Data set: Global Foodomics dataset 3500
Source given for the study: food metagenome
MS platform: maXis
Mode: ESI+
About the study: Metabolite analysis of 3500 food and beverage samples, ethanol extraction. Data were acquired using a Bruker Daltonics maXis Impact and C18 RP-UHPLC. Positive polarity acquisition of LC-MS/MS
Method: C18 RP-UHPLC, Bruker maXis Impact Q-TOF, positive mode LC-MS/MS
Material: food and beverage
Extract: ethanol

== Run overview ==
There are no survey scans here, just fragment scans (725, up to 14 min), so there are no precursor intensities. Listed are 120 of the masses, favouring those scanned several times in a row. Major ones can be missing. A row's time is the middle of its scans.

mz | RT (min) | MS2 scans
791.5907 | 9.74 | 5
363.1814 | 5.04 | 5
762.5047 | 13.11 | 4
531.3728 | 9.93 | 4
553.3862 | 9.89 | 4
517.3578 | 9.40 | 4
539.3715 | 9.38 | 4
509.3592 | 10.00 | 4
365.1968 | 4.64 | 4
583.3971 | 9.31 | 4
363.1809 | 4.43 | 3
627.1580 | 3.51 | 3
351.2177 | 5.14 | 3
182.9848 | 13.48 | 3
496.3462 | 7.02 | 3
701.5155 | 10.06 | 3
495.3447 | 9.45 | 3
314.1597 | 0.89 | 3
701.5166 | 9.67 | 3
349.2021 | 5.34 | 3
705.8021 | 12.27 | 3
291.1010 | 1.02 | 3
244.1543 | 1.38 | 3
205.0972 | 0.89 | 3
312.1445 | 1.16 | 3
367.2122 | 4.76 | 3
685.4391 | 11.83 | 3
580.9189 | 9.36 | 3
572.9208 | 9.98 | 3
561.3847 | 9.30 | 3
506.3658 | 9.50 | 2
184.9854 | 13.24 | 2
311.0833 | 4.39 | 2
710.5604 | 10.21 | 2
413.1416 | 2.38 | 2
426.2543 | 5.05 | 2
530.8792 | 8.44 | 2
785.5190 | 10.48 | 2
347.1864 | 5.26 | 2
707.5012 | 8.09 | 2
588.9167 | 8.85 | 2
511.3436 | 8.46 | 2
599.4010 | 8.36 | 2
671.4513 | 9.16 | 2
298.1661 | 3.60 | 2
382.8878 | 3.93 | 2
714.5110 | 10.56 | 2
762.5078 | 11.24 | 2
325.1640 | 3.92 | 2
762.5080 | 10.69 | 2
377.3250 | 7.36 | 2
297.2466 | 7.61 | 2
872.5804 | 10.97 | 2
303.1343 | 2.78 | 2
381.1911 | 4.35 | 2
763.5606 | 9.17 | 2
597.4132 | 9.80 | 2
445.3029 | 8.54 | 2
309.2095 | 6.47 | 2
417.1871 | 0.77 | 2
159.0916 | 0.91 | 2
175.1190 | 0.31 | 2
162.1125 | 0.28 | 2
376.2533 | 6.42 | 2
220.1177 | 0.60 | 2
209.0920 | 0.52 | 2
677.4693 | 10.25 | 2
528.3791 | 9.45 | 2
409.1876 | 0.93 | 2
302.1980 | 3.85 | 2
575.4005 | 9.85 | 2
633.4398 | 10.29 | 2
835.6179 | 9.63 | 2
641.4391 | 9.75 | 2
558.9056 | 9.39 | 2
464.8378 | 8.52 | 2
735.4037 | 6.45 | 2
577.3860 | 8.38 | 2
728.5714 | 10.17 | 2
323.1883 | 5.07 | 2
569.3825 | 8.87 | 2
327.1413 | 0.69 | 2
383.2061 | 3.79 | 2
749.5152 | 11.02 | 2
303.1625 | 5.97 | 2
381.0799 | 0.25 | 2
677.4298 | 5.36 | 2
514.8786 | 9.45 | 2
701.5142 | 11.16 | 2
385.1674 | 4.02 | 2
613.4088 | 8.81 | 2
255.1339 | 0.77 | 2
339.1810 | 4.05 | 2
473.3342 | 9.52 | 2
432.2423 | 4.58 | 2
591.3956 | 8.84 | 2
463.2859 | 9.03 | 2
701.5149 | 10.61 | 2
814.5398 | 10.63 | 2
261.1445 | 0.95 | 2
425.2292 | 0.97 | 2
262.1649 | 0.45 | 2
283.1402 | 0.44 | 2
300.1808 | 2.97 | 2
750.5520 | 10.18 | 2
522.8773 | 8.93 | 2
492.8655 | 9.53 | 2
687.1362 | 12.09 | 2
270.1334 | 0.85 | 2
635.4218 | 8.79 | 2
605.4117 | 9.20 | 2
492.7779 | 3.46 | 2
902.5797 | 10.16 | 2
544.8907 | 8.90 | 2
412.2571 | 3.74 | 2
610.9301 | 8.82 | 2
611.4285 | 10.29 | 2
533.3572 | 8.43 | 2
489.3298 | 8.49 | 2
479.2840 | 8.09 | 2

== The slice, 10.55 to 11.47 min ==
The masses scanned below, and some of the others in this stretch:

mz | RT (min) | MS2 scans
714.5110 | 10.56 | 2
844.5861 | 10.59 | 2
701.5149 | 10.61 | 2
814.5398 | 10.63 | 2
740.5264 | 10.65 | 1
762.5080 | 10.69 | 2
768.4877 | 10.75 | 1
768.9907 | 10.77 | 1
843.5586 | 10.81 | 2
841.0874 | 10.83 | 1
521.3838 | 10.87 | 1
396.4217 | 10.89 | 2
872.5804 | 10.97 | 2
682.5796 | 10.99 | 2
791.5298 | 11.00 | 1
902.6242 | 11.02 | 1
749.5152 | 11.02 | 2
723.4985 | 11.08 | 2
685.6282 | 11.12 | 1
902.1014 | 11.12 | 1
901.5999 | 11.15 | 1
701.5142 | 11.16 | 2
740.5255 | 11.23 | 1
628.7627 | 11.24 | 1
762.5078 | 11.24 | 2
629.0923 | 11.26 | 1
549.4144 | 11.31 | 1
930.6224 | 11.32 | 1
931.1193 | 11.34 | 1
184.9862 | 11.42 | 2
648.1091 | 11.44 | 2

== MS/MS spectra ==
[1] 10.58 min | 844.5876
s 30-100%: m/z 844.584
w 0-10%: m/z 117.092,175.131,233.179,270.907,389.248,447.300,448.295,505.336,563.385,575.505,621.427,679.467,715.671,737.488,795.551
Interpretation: Ion formula probably C47H84NNaO8P+. This ion alone may not settle the call.
Assigned peaks:
- 844.584: C47H84NNaO8P+ precursor
- 575.505: C37H67O4+
- 448.295: C24H44NNaO3P+
- 447.300: C25H45NaO3P+
- 389.248: C27H33O2+
- 117.092: C6H13O2+

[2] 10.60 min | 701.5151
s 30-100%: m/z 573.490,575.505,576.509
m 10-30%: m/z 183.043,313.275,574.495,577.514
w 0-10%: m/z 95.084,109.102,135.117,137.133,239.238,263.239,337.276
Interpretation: Tentatively 1-palmitoyl-2-linoleoyl-glycero-3-phosphoethanol, CCCCCC=CCC=CCCCCCCCC(=O)OC(COC(=O)CCCCCCCCCCCCCCC)COP(=O)(O)OCC or a related isomer (C39H73O8P, [M+H]+). Likely class: Glycerophospholipids.
Assigned peaks:
- 575.505: C37H67O4+
- 573.490: C37H65O4+
- 137.133: C10H17+
- 135.117: C10H15+
- 109.102: C8H13+

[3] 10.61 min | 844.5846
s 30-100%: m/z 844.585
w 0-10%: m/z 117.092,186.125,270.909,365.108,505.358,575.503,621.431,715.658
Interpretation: Ion formula probably C47H84NNaO8P+. This ion alone may not settle the call.

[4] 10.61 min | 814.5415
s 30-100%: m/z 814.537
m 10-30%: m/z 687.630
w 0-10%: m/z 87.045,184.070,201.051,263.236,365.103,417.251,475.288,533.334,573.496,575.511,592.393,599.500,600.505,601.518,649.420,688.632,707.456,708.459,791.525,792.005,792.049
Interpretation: Ion formula C47H77NO8P+; adduct and structure open. This scan alone may not settle the call.

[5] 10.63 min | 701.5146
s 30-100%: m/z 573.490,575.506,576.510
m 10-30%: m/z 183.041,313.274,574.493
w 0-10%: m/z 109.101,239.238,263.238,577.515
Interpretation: Ion formula C39H74O8P+; adduct and structure open. Likely class: Glycerophospholipids.
Assigned peaks:
- 573.490: C37H65O4+
- 313.274: C19H37O3+
- 183.041: C5H12O5P+
- 109.101: C8H13+

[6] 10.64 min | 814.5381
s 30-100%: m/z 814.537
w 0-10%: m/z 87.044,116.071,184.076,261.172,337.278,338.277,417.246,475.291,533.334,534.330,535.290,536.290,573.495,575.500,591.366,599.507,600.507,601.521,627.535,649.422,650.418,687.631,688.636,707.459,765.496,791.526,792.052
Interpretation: Ion formula C47H77NO8P+; adduct and structure open. This scan alone may not settle the call.

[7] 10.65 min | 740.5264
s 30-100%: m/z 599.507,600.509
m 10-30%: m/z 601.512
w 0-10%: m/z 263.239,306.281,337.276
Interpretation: Level 3: PE 36:4 | C41H74NO8P | [M+H]+. Only the total of carbons and double bonds is known.

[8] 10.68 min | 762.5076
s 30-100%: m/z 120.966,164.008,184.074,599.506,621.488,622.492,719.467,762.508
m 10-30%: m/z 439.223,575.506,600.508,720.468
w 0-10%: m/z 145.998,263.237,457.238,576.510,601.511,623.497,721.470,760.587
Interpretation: Appears at about the same time as scan 7, and the two masses fit one molecule, C41H74NO8P, as [M+H]+ there and [M+Na]+ here. The ion is then C41H74NNaO8P+.
Assigned peaks:
- 762.508: C41H74NNaO8P+ precursor
- 720.468: C39H70NaO8P+•
- 263.237: C18H31O+
- 164.008: C2H8NNaO4P+
- 145.998: C2H6NNaO3P+

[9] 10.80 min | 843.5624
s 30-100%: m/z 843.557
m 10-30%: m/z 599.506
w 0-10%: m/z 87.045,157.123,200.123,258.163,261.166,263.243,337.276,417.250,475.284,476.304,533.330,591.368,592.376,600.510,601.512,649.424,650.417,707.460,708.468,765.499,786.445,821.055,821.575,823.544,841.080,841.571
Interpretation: Ion formula probably C46H81N2NaO8P+. This ion alone may not settle the call.
Assigned peaks:
- 843.557: C46H81N2NaO8P+ precursor
- 649.424: C37H62O7P+
- 533.330: C24H51N2NaO7P+
- 157.123: C9H17O2+
- 87.045: C4H7O2+

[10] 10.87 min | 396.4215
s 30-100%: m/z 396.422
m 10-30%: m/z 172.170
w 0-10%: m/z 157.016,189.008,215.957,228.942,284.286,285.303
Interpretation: Ion formula C26H54NO+; adduct and structure open. This scan alone may not settle the call.

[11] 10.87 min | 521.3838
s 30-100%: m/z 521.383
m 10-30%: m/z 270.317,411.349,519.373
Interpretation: Ion formula probably C29H54NaO6+. This scan alone may not settle the call.

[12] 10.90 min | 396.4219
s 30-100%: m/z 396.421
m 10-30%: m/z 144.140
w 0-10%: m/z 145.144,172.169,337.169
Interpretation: Ion formula probably C26H54NO+. This scan alone may not settle the call.

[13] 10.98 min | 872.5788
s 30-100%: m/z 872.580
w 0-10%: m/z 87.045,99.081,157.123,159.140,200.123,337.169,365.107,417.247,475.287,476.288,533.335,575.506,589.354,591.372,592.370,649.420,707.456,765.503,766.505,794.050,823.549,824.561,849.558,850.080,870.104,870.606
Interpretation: By mass alone: 157.123 C9H17O2+, 99.081 C6H11O+, 87.045 C4H7O2+.

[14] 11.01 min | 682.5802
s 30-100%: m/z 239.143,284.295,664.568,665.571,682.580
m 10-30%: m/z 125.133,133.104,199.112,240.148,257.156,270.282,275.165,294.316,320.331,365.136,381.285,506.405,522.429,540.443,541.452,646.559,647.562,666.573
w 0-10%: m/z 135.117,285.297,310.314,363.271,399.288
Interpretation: Precursor loses H2O to 664.568, 2 H2O to 646.559. By mass alone: 135.117 C10H15+, 125.133 C9H17+.

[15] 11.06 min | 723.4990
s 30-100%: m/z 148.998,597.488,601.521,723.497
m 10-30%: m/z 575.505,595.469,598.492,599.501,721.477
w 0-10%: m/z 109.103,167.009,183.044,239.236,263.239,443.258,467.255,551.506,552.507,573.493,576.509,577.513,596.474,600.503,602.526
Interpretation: Ion formula C41H72O8P+; adduct and structure open. This scan alone may not settle the call.

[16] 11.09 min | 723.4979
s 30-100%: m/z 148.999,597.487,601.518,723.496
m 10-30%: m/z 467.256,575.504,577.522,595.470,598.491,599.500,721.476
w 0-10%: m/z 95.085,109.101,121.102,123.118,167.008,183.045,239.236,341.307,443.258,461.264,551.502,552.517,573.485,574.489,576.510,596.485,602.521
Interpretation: Ion formula C41H72O8P+; adduct and structure open. This scan alone may not settle the call.

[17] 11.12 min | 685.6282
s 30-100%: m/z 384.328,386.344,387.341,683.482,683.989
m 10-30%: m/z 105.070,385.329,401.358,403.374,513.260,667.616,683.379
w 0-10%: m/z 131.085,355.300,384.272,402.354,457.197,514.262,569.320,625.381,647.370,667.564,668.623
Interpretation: Precursor loses H2O to 667.616. By mass alone: 105.070 C8H9+.

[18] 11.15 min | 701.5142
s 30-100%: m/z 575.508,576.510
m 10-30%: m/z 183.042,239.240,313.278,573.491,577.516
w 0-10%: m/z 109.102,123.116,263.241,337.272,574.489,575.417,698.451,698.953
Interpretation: Ion formula probably C39H74O8P+. This scan alone may not settle the call.

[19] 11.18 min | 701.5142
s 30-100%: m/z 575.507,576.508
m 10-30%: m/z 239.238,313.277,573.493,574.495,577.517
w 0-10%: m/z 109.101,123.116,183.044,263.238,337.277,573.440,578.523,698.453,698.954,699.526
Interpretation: Ion formula probably C39H74O8P+. This scan alone may not settle the call.

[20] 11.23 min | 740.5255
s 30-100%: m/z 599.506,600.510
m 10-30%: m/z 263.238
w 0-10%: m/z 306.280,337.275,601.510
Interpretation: phosphatidylethanolamine; PE 36:4; C41H74NO8P; [M+H]+.
Assigned peaks:
- 599.506: C39H67O4+
- 337.275: C21H37O3+
- 306.280: C20H36NO+
- 263.238: C18H31O+

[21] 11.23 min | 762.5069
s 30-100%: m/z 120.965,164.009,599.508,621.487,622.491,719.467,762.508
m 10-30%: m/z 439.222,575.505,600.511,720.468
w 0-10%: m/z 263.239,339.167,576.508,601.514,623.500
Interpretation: Comes out with scan 20, and the two masses fit one molecule, C41H74NO8P, as [M+H]+ there and [M+Na]+ here. So this ion is probably C41H74NNaO8P+.
Assigned peaks:
- 762.508: C41H74NNaO8P+ precursor
- 720.468: C39H70NaO8P+•
- 575.505: C37H67O4+
- 439.222: C21H37NaO6P+
- 164.009: C2H8NNaO4P+

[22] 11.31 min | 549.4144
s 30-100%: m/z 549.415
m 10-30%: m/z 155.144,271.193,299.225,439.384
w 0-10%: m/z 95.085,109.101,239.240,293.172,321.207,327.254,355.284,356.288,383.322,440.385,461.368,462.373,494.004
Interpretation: Ion formula C31H58NaO6+; adduct and structure open. This scan alone may not settle the call.

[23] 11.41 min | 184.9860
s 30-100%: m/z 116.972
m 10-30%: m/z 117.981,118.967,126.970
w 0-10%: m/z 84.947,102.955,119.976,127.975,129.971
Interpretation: Likely inorganic or metal-containing ion.

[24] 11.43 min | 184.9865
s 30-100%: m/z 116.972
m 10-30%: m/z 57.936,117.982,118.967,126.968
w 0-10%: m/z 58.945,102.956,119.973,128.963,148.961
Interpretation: Likely inorganic or metal-containing ion.

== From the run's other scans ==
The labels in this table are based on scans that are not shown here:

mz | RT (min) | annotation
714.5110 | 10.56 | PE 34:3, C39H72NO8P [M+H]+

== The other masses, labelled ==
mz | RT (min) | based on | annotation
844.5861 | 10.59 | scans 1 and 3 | tentatively C47H84NNaO8P+
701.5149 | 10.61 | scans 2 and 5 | tentatively 1-palmitoyl-2-linoleoyl-glycero-3-phosphoethanol or an isomer, C39H73O8P [M+H]+
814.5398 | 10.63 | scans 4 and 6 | probably C47H77NO8P+
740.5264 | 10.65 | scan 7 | PE 36:4, C41H74NO8P [M+H]+
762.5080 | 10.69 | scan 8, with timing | probably [M+Na]+ of the molecule that gives 740.5264 (PE 36:4)
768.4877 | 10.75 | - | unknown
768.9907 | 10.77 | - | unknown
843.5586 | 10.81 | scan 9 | tentatively C46H81N2NaO8P+
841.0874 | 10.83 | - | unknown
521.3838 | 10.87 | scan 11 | tentatively C29H54NaO6+
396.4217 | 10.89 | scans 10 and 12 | probably C26H54NO+
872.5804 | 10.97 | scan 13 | unknown
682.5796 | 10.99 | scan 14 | unknown
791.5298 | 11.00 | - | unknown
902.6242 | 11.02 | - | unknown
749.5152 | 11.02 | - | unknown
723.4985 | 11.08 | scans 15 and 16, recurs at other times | probably C41H72O8P+ (perhaps background, or a peak's tail)
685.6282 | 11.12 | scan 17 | unknown
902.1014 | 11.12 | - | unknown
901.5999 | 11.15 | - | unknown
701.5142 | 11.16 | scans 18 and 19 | tentatively C39H74O8P+
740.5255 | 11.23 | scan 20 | PE 36:4, C41H74NO8P [M+H]+
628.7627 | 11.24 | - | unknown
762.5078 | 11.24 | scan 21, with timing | probably [M+Na]+ of the molecule that gives 740.5255 (PE 36:4)
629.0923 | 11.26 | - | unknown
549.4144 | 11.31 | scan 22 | probably C31H58NaO6+
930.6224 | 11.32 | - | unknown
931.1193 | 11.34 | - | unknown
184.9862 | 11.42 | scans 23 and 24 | probably an inorganic or metal-containing ion
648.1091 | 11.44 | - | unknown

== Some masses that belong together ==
- At 10.65 min, 2 masses probably come from one molecule, PE 36:4 (C41H74NO8P): 740.5264 [M+H]+ and 762.5080 [M+Na]+.
- At 11.23 min, 2 masses probably come from one molecule, PE 36:4 (C41H74NO8P): 740.5255 [M+H]+ and 762.5078 [M+Na]+.